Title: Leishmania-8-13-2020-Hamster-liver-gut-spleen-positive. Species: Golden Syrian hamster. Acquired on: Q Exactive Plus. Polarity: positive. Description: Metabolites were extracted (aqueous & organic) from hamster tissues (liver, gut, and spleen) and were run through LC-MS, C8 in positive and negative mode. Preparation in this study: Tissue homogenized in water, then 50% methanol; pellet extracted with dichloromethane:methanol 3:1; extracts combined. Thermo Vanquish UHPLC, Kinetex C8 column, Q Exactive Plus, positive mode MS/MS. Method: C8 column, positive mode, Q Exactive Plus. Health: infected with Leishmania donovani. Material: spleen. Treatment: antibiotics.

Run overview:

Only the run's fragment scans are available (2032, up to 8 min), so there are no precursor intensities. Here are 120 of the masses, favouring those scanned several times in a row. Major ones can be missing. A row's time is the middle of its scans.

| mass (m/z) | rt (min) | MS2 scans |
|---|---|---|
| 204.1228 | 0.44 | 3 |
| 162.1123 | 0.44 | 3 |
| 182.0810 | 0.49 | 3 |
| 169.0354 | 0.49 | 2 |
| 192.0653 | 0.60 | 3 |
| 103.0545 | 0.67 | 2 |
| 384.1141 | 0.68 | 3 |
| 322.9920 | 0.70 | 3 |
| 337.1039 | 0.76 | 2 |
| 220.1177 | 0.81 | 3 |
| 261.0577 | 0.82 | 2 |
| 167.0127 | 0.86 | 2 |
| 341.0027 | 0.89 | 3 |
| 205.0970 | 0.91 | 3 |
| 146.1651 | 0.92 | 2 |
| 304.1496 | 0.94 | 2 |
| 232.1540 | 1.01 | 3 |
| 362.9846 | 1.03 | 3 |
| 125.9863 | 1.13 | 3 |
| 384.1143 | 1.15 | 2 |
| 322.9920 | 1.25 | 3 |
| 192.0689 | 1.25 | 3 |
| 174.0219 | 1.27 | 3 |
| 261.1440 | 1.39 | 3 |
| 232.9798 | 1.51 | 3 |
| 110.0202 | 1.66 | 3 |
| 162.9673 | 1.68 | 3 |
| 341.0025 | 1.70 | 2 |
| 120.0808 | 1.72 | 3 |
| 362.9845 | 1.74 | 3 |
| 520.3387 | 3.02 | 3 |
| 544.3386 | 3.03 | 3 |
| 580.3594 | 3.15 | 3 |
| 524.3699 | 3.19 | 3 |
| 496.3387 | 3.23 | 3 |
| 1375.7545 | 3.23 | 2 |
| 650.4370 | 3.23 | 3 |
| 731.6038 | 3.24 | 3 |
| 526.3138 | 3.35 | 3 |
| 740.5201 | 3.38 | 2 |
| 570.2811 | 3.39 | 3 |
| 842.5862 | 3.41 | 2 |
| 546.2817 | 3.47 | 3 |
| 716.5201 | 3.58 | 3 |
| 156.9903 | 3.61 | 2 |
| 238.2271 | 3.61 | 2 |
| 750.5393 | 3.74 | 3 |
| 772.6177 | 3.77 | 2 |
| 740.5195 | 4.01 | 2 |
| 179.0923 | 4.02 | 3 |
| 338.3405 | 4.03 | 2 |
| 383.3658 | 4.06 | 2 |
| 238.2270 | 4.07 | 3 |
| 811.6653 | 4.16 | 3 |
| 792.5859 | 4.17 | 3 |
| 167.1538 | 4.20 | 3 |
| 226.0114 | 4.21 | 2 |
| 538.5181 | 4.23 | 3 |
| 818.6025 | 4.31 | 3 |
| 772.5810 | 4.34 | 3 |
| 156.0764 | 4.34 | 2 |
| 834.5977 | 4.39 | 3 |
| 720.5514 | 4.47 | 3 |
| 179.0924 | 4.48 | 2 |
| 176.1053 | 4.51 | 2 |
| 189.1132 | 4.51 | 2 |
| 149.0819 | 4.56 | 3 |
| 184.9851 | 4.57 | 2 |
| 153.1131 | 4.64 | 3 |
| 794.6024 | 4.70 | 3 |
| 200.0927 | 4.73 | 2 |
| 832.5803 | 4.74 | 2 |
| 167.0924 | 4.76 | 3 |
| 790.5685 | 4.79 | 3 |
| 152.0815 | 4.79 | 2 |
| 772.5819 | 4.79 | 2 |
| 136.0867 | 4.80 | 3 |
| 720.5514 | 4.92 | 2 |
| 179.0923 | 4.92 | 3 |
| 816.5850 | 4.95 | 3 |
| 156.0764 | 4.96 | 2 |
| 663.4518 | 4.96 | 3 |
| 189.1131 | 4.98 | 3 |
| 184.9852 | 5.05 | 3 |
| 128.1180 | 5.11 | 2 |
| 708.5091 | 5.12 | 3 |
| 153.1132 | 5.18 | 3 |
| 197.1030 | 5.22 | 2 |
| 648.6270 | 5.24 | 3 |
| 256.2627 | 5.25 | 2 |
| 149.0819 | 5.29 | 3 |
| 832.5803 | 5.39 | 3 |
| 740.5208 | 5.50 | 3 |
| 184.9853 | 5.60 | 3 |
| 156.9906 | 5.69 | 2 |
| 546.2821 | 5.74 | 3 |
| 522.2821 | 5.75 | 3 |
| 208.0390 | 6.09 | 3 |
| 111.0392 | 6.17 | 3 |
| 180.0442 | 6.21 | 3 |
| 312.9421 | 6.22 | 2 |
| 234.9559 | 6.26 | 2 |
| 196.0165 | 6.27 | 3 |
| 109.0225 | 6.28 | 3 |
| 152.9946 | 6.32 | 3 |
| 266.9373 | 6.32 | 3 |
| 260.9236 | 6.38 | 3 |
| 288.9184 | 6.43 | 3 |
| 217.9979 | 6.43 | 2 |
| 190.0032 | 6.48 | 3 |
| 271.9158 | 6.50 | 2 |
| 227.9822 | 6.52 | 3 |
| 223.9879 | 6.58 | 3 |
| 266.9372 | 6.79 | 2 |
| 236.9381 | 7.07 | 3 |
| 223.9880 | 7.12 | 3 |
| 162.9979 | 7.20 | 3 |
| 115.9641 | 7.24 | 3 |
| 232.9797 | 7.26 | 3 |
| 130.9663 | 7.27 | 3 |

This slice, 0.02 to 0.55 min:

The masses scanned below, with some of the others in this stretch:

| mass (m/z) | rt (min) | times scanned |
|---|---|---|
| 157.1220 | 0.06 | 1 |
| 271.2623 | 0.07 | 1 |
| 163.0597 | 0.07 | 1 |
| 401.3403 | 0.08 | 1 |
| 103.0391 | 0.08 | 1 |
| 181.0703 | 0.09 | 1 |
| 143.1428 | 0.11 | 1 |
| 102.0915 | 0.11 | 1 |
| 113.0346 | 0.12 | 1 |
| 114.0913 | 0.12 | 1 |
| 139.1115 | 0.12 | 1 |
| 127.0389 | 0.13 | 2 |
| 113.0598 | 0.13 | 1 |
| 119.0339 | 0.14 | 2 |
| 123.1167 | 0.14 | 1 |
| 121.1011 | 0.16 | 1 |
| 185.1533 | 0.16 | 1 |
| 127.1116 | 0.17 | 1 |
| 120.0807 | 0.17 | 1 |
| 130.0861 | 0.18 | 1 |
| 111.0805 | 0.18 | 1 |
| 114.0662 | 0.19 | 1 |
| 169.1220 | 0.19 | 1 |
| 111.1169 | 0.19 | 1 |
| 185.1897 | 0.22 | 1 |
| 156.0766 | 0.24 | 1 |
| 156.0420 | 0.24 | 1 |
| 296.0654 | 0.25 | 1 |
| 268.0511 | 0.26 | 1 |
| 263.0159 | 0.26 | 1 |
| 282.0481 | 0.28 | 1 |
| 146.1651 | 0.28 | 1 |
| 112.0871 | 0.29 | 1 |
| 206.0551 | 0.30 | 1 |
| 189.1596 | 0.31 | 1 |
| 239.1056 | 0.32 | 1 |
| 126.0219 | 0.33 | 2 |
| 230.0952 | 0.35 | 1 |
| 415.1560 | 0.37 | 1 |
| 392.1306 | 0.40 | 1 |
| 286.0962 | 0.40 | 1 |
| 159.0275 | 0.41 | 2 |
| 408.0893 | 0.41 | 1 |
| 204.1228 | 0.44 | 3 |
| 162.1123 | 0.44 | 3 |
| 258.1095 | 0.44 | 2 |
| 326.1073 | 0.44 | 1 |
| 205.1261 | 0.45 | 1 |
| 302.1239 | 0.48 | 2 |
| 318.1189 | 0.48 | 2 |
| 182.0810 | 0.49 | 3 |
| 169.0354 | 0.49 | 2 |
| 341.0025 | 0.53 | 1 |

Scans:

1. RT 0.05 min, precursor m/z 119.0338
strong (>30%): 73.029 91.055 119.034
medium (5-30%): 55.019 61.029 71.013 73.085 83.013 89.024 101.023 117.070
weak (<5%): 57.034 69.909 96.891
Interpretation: Likely formula C4H6O4 ([M+H]+, ion C4H7O4+).
Fragment ions:
- 55.019 = C3H3O+
- 57.034 = C3H5O+
- 61.029 = C2H5O2+
- 71.013 = C3H3O2+
- 73.029 = C3H5O2+
- 83.013 = C4H3O2+
- 89.024 = C3H5O3+
- 101.023 = C4H5O3+
- 119.034 = C4H7O4+ precursor

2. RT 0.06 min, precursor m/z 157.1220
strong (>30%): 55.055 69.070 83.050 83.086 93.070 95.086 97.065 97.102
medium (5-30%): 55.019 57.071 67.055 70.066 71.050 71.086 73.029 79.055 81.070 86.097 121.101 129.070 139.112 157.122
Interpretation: Losses from the precursor: H2O to 139.112, 2 H2O to 121.101, C2H4O2 to 97.102. Low-mass fragments fit 97.102 C7H13+, 97.065 C6H9O+, 95.086 C7H11+, 86.097 C5H12N+, 83.086 C6H11+, 83.050 C5H7O+, 81.070 C6H9+, 73.029 C3H5O2+, 71.086 C5H11+, 71.050 C4H7O+, 69.070 C5H9+, 67.055 C5H7+, 57.071 C4H9+, 55.055 C4H7+, 55.019 C3H3O+. Commonly read as 86.097 (leucine or isoleucine immonium), though other structures fit. No confident formula. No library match.

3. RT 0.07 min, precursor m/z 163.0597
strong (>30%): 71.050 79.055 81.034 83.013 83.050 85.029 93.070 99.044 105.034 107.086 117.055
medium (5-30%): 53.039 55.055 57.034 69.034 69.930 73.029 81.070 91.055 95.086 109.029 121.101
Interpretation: Composition C6H11O5+; not identified further.
Fragment ions:
- 53.039 = C4H5+
- 55.055 = C4H7+
- 57.034 = C3H5O+
- 69.034 = C4H5O+
- 71.050 = C4H7O+
- 73.029 = C3H5O2+
- 81.034 = C5H5O+
- 83.013 = C4H3O2+
- 83.050 = C5H7O+
- 85.029 = C4H5O2+
- 99.044 = C5H7O2+
- 109.029 = C6H5O2+
- 117.055 = C5H9O3+

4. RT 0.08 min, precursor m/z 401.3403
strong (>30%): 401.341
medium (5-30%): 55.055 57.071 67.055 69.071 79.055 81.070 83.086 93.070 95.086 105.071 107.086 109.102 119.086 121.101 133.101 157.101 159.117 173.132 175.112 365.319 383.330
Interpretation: [M+H]+ of C27H44O2; probably 7-Oxocholesterol, CC(C)CCCC(C)C1CCC2C3C(=O)C=C4CC(O)CCC4(C)C3CCC12C or a near isomer. Likely class: Steroids and steroid derivatives.
Chance of each structure for C27H44O2 [M+H]+:
- 7-Oxocholesterol, CC(C)CCCC(C)C1CCC2C3C(=O)C=C4CC(O)CCC4(C)C3CCC12C, p=0.29
- CC(C)CCCC(C)C1CCC2C3C(=O)C4OC45CCCCC5(C)C3CCC12C, p=0.06
- CC(C)CCCC(C)C1CCC2C3C(C=O)=C4CC(O)CCC4(C)C3CCC12C, p=0.04
- CC(C)CCCC(C)C1CCC2C3C(=O)C=C4CCCC(O)C4(C)C3CCC12C, p=0.04
- CC(C)CCCC(C)C1CCC2C3=C(CCC21C)C1(C)CCC(O)CC1C(=O)C3 (in silico), p=0.03
- other, p=0.54
Fragment ions:
- 55.055 = C4H7+
- 57.071 = C4H9+
- 67.055 = C5H7+
- 69.071 = C5H9+
- 79.055 = C6H7+
- 81.070 = C6H9+
- 83.086 = C6H11+
- 93.070 = C7H9+
- 95.086 = C7H11+
- 105.071 = C8H9+
- 107.086 = C8H11+
- 109.102 = C8H13+
- 119.086 = C9H11+
- 121.101 = C9H13+
- 133.101 = C10H13+
- 157.101 = C12H13+
- 159.117 = C12H15+
- 175.112 = C12H15O+
- 401.341 = C27H45O2+ precursor

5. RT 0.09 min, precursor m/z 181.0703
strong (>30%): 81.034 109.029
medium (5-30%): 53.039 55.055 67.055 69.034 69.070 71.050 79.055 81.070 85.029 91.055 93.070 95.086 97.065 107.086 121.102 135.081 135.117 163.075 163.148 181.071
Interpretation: Tentatively myo-Inositol, OC1C(O)C(O)C(O)C(O)C1O or a related isomer (C6H12O6, [M+H]+). Likely class: Organooxygen compounds.
Fragment ions:
- 53.039 = C4H5+
- 55.055 = C4H7+
- 67.055 = C5H7+
- 69.034 = C4H5O+
- 69.070 = C5H9+
- 71.050 = C4H7O+
- 81.034 = C5H5O+
- 85.029 = C4H5O2+
- 109.029 = C6H5O2+
- 181.071 = C6H13O6+ precursor

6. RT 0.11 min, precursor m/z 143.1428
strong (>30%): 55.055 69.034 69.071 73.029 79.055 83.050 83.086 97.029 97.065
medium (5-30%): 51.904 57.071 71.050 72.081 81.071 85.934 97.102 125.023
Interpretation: Likely formula C9H18O ([M+H]+, ion C9H19O+).
Fragment ions:
- 55.055 = C4H7+
- 57.071 = C4H9+
- 69.071 = C5H9+
- 71.050 = C4H7O+
- 81.071 = C6H9+
- 83.086 = C6H11+
- 97.102 = C7H13+

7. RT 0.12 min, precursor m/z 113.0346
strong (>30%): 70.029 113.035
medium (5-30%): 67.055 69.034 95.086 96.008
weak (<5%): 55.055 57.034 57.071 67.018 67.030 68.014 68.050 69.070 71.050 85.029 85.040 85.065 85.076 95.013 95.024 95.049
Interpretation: Tentatively Uracil, O=c1cc[nH]c(=O)[nH]1 (C4H4N2O2, [M+H]+). Likely class: Diazines.
Chance of each structure for C4H4N2O2 [M+H]+:
- Uracil, O=c1cc[nH]c(=O)[nH]1, p=0.69
- other, p=0.31
Fragment ions:
- 57.034 = C3H5O+
- 70.029 = C3H4NO+
- 95.024 = C4H3N2O+
- 96.008 = C4H2NO2+
- 113.035 = C4H5N2O2+ precursor

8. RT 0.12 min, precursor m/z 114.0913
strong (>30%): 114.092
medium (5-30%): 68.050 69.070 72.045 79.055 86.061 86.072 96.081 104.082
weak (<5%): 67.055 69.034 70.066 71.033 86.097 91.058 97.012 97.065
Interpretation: Composition C6H12NO+; not identified further.
Chance of each structure for C6H11NO [M+H]+:
- 2,3,4,5-tetrahydro-1H-azepin-7-ol, OC1=CCCCCN1, p=0.05
- 2-iminohexanal, CCCCC(=N)C=O, p=0.05
- other, p=0.90
Fragment ions:
- 67.055 = C5H7+
- 68.050 = C4H6N+
- 69.034 = C4H5O+
- 69.070 = C5H9+
- 70.066 = C4H8N+
- 72.045 = C3H6NO+
- 79.055 = C6H7+
- 86.061 = C4H8NO+
- 86.097 = C5H12N+
- 96.081 = C6H10N+
- 97.065 = C6H9O+
- 114.092 = C6H12NO+ precursor

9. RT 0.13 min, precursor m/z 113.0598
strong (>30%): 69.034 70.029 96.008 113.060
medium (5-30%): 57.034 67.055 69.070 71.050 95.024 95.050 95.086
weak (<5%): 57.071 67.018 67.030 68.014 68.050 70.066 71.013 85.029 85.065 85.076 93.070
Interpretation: Likely formula C6H8O2 ([M+H]+, ion C6H9O2+).

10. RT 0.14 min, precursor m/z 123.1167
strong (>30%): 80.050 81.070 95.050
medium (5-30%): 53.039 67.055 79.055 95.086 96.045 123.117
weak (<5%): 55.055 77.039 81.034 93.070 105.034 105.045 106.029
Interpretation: Composition C9H15+; not identified further.

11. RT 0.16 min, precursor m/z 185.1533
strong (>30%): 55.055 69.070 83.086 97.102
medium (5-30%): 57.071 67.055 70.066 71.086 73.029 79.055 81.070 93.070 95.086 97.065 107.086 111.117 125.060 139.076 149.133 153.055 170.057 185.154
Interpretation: Losses from the precursor: 2 H2O to 149.133. Low-mass fragments fit 111.117 C8H15+, 97.102 C7H13+, 97.065 C6H9O+, 95.086 C7H11+, 83.086 C6H11+, 81.070 C6H9+, 73.029 C3H5O2+, 71.086 C5H11+, 69.070 C5H9+, 67.055 C5H7+, 57.071 C4H9+, 55.055 C4H7+. No confident formula. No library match.

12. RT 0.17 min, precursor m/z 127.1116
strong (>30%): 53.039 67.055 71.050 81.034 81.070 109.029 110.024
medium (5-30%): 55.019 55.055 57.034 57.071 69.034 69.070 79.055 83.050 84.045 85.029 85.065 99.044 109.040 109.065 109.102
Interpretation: Losses from the precursor: H2O to 109.102, C3H6 to 85.065, C2H6O to 81.070, C4H8 to 71.050. Low-mass fragments fit 109.102 C8H13+, 85.065 C5H9O+, 83.050 C5H7O+, 81.070 C6H9+, 71.050 C4H7O+, 69.070 C5H9+, 69.034 C4H5O+, 67.055 C5H7+, 57.071 C4H9+, 57.034 C3H5O+, 55.055 C4H7+, 55.019 C3H3O+, 53.039 C4H5+. No confident formula. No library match.

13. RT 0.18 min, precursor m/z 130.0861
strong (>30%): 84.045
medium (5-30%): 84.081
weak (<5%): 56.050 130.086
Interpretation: Tentatively Pipecolic acid, O=C(O)C1CCCCN1 (C6H11NO2, [M+H]+). Likely class: Carboxylic acids and derivatives.
Chance of each structure for C6H11NO2 [M+H]+:
- Pipecolic acid, O=C(O)C1CCCCN1, p=0.65
- other, p=0.35
Fragment ions:
- 56.050 = C3H6N+
- 84.045 = C4H6NO+
- 84.081 = C5H10N+
- 130.086 = C6H12NO2+ precursor

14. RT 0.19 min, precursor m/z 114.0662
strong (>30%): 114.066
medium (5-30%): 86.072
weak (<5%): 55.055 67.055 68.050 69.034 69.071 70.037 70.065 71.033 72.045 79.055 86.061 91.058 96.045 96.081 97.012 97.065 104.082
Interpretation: Likely formula C4H7N3O ([M+H]+, ion C4H8N3O+).

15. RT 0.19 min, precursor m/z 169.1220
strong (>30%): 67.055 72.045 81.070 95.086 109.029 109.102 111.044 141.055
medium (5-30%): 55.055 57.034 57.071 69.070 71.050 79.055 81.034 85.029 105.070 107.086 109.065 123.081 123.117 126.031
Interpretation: Losses from the precursor: CH2O2 to 123.117, C2H6O to 123.081, C2H4O2 to 109.102. Low-mass fragments fit 123.117 C9H15+, 123.081 C8H11O+, 111.044 C6H7O2+, 109.102 C8H13+, 109.065 C7H9O+, 107.086 C8H11+, 95.086 C7H11+, 85.029 C4H5O2+, 81.070 C6H9+, 81.034 C5H5O+, 79.055 C6H7+, 71.050 C4H7O+, 69.070 C5H9+, 67.055 C5H7+, 57.071 C4H9+, 57.034 C3H5O+, 55.055 C4H7+. No confident formula. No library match.

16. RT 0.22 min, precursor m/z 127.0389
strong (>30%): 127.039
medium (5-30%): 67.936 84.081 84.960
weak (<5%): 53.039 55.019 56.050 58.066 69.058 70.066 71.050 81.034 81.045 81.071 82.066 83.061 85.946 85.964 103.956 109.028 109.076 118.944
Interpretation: Losses from the precursor: H2O to 109.028, CH2O2 to 81.034, C2H2O3 to 53.039. Low-mass fragments fit 81.045 C4H5N2+, 81.034 C5H5O+, 71.050 C4H7O+, 55.019 C3H3O+, 53.039 C4H5+. No confident formula. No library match.

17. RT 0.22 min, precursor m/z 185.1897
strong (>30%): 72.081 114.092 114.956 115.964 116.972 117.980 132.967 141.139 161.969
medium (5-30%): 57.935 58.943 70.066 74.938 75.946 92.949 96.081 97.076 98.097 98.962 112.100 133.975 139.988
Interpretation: Low-mass fragments fit 141.139 C8H17N2+. No confident formula. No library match.

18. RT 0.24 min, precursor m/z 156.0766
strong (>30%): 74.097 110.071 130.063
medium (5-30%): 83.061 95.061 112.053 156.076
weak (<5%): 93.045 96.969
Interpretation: [M+H]+ of C6H9N3O2, probably histidine, NC(Cc1c[nH]cn1)C(=O)O. Likely class: Carboxylic acids and derivatives.
Chance of each structure for C6H9N3O2 [M+H]+:
- histidine, NC(Cc1c[nH]cn1)C(=O)O, p=0.89
- other, p=0.11
Fragment ions:
- 83.061 = C4H7N2+
- 93.045 = C5H5N2+
- 95.061 = C5H7N2+
- 110.071 = C5H8N3+ histidine immonium
- 156.076 = C6H10N3O2+ precursor

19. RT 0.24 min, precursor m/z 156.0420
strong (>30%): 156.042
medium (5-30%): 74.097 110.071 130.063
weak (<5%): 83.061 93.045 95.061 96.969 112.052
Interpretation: No confident formula. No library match.

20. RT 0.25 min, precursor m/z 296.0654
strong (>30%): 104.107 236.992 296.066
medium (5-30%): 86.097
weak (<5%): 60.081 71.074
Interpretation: [M+K]+ of C8H20NO6P, probably Glycero-3-phosphocholine, C[N+](C)(C)CCOP(=O)([O-])OCC(O)CO. Likely class: Glycerophospholipids.
Chance of each structure for C8H20NO6P [M+K]+:
- Glycero-3-phosphocholine, C[N+](C)(C)CCOP(=O)([O-])OCC(O)CO, p=0.87
- other, p=0.13
Fragment ions:
- 86.097 = C5H12N+
- 104.107 = C5H14NO+ choline
- 236.992 = C5H11KO6P+
- 296.066 = C8H20KNO6P+ precursor

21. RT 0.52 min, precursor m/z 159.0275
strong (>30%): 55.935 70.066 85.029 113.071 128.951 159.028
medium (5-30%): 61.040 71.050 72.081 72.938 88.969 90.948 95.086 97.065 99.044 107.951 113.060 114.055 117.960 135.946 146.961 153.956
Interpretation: Reads as inorganic or metal-containing ion. This scan alone may not settle the call.

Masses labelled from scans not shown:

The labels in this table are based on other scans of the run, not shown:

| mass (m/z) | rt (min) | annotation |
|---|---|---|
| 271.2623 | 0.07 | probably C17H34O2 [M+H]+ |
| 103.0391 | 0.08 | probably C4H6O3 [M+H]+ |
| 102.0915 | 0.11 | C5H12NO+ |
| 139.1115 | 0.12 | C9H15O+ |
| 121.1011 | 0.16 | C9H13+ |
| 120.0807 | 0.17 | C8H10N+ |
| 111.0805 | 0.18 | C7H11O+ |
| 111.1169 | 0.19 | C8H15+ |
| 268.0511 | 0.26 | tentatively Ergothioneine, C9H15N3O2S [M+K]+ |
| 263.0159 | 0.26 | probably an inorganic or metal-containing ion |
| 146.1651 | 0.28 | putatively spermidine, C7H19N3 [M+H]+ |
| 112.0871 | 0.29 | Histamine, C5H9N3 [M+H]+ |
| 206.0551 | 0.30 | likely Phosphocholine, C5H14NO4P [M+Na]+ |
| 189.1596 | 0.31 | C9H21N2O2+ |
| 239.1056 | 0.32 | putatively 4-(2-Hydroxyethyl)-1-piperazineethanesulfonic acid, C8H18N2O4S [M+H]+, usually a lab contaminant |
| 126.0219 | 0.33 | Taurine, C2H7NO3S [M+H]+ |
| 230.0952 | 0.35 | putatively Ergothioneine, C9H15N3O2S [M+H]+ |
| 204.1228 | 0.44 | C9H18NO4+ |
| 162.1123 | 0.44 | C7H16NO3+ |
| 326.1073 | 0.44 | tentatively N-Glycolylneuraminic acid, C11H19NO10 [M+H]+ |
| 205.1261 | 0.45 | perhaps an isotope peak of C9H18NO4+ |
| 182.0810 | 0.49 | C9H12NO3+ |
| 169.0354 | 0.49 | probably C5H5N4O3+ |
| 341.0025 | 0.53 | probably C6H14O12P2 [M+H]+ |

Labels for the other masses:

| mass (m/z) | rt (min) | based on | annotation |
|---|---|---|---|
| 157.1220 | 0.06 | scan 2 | no label |
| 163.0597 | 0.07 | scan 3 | C6H11O5+ |
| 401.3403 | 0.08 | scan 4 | likely 7-Oxocholesterol or an isomer, C27H44O2 [M+H]+ |
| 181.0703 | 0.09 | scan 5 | tentatively myo-Inositol or an isomer, C6H12O6 [M+H]+ |
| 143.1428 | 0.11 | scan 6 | probably C9H18O [M+H]+ |
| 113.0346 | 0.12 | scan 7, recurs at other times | tentatively Uracil, C4H4N2O2 [M+H]+ (perhaps background, or a peak's tail) |
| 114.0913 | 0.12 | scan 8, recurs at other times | C6H12NO+ (perhaps background, or a peak's tail) |
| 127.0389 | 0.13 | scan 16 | no label |
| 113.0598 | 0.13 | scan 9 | probably C6H8O2 [M+H]+ |
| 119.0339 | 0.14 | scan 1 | probably C4H6O4 [M+H]+ |
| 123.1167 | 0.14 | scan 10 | probably C9H15+ |
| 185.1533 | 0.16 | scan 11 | no label |
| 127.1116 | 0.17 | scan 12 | no label |
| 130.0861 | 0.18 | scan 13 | tentatively Pipecolic acid, C6H11NO2 [M+H]+ |
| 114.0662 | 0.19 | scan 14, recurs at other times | probably C4H7N3O [M+H]+ (perhaps background, or a peak's tail) |
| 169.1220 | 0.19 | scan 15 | no label |
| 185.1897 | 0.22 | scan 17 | no label |
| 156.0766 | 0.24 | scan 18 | likely histidine, C6H9N3O2 [M+H]+ |
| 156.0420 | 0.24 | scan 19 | no label |
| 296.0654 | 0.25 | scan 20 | likely Glycero-3-phosphocholine, C8H20NO6P [M+K]+ |
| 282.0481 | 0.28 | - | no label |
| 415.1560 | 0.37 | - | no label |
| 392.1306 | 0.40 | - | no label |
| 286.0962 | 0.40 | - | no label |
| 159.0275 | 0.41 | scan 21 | probably an inorganic or metal-containing ion |
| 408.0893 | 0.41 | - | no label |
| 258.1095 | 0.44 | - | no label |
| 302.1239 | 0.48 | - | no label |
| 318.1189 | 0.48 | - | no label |